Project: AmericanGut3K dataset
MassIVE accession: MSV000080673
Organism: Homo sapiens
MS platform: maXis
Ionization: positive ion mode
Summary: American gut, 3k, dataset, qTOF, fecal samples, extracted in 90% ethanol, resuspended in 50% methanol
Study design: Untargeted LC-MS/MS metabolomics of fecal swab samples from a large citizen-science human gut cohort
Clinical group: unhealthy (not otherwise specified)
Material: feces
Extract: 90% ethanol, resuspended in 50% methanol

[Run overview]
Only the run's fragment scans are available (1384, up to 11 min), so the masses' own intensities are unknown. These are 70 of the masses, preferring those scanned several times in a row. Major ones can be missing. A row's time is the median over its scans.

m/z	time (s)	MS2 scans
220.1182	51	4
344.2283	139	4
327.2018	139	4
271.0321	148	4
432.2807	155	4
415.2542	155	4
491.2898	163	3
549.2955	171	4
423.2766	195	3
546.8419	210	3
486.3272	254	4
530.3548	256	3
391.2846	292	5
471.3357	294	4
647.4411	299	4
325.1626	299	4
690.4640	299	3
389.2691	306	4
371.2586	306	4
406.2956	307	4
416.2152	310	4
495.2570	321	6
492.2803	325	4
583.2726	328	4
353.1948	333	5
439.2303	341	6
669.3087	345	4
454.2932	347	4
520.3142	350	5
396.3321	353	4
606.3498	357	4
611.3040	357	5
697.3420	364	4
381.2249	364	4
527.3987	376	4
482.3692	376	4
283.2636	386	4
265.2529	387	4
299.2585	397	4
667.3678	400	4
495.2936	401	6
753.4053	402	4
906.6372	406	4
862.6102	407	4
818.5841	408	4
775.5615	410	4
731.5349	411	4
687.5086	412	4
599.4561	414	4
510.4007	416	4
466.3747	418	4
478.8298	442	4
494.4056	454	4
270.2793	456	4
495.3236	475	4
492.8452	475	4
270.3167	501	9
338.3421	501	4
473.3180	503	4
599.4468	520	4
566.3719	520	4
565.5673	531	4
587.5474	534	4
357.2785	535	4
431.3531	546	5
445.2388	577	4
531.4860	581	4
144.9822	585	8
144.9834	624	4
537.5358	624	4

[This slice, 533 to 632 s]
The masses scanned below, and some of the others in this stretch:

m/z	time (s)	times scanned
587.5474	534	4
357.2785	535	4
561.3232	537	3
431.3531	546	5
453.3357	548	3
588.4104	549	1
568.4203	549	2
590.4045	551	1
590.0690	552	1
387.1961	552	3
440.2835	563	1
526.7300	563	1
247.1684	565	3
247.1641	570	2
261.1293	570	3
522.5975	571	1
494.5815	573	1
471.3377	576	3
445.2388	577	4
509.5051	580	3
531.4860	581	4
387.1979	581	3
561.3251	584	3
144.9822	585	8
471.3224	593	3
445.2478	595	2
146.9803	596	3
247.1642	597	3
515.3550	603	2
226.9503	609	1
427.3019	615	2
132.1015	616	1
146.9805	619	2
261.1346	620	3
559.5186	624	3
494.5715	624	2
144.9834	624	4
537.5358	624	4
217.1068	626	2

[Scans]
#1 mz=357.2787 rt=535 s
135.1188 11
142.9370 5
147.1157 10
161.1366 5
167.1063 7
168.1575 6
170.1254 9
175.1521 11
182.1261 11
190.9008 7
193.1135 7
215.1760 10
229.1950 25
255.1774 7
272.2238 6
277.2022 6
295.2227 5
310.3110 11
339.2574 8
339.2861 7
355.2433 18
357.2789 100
Best ion formula, uncertain: C24H37O2+.

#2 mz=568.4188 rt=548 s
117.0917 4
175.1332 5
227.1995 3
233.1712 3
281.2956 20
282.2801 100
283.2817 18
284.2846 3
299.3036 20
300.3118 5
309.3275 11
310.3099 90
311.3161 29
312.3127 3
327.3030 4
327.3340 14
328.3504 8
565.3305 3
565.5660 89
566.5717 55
Best ion formula, uncertain: C32H58NO7+. A better scan would help confirm this.

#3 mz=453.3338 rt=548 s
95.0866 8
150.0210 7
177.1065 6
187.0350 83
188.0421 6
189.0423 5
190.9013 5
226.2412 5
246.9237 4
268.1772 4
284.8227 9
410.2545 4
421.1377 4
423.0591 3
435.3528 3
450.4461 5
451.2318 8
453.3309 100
Best ion formula, uncertain: C23H50O6P+. A better scan would help confirm this.

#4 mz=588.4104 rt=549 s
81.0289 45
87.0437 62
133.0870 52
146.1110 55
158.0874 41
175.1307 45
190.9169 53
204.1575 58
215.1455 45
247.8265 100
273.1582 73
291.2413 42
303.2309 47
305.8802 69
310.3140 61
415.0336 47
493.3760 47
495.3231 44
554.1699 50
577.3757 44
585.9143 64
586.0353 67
Best ion formula, uncertain: C31H58NO9+.

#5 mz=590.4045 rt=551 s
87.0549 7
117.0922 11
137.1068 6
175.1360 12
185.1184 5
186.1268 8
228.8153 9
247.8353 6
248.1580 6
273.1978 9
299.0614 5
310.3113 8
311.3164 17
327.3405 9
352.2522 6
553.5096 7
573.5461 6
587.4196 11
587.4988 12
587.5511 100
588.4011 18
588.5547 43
Low-mass fragments fit 137.1068 C8H13N2+, 87.0549 C3H7N2O+. Formula: undetermined. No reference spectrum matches.

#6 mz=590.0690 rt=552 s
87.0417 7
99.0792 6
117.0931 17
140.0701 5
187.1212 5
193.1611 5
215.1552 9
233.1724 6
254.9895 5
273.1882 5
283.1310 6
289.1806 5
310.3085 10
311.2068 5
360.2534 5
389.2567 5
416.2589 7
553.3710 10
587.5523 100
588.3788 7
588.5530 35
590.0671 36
Likely inorganic or metal-containing ion. A better scan would help confirm this.

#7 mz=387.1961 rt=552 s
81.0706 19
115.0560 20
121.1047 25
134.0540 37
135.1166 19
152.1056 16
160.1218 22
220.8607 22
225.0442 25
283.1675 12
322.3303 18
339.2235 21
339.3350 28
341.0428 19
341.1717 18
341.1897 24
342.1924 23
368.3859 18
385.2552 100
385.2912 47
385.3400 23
Losses from the precursor: CH2O2 to 341.1897. Low-mass fragments fit 135.1166 C10H15+, 81.0706 C6H9+. Formula: undetermined. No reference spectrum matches.

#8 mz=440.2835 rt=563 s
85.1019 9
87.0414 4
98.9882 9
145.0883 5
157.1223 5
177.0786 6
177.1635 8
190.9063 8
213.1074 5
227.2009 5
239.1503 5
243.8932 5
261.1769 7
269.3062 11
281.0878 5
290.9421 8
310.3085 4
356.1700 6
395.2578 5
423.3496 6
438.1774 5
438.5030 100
Low-mass fragments fit 157.1223 C9H17O2+, 85.1019 C6H13+. Formula: undetermined. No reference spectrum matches.

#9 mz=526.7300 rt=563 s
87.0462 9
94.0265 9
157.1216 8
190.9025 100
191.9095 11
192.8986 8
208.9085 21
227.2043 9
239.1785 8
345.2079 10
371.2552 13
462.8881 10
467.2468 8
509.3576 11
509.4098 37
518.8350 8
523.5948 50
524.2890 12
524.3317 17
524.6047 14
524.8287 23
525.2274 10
Likely inorganic or metal-containing ion. A better scan would help confirm this.

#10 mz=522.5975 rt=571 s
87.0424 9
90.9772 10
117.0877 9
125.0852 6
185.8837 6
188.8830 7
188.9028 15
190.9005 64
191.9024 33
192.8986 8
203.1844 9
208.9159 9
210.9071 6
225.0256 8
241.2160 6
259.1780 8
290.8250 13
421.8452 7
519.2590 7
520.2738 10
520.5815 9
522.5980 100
Best ion formula, uncertain: C36H76N+. Some main peaks are unassigned, so the spectrum may be mixed.

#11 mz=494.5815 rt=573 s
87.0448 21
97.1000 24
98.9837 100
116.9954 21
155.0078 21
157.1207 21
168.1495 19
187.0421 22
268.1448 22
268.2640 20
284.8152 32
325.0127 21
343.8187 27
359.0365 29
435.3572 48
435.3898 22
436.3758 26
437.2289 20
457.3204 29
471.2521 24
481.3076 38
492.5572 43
Low-mass fragments fit 97.1000 C7H13+, 87.0448 C4H7O2+. Formula: undetermined. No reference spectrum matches.

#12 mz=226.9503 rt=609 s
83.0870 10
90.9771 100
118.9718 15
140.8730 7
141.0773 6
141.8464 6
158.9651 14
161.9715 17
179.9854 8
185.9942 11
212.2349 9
Likely salt cluster ion.

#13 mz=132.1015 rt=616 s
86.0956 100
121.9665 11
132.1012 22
C6H14NO2+; most likely C6H13NO2 as [M+H]+. No structure assigned.
Peak assignments: m/z 86.0956 C5H12N+ (loss of CH2O2); m/z 132.1012 precursor
Ranked candidates for C6H13NO2 [M+H]+: Isoleucine, CCC(C)C(N)C(=O)O: 16%; Leucine, CC(C)CC(N)C(=O)O: 5%; not listed: 79%

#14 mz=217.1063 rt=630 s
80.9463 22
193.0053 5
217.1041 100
Likely inorganic or metal-containing ion. A better scan would help confirm this.

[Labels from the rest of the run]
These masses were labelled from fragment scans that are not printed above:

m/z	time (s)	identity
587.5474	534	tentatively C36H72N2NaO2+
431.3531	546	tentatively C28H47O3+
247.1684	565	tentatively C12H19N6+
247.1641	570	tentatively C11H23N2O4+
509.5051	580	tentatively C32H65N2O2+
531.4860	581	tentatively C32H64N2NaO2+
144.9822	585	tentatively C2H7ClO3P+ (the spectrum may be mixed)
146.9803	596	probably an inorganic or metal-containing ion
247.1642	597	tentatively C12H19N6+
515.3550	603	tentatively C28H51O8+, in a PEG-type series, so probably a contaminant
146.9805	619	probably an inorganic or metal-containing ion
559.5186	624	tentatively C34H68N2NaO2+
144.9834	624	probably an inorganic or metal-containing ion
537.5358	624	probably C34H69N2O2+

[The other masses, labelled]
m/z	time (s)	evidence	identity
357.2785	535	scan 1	tentatively C24H37O2+
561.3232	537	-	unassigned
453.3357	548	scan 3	tentatively C23H50O6P+
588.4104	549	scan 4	tentatively C31H58NO9+
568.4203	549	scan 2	tentatively C32H58NO7+
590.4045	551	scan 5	unassigned
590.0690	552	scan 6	probably an inorganic or metal-containing ion
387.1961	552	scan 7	unassigned
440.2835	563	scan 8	unassigned
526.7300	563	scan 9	probably an inorganic or metal-containing ion
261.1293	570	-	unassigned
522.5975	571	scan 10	tentatively C36H76N+ (the spectrum may be mixed)
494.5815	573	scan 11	unassigned
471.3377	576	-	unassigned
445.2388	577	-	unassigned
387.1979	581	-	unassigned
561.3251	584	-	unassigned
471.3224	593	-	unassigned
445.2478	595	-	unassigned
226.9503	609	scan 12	probably a salt cluster ion
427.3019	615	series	likely an ethoxylated polymer, in a series with steps of C2H4O
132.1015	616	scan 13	probably C6H13NO2 [M+H]+
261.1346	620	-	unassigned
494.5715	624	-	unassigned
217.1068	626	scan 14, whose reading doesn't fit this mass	unassigned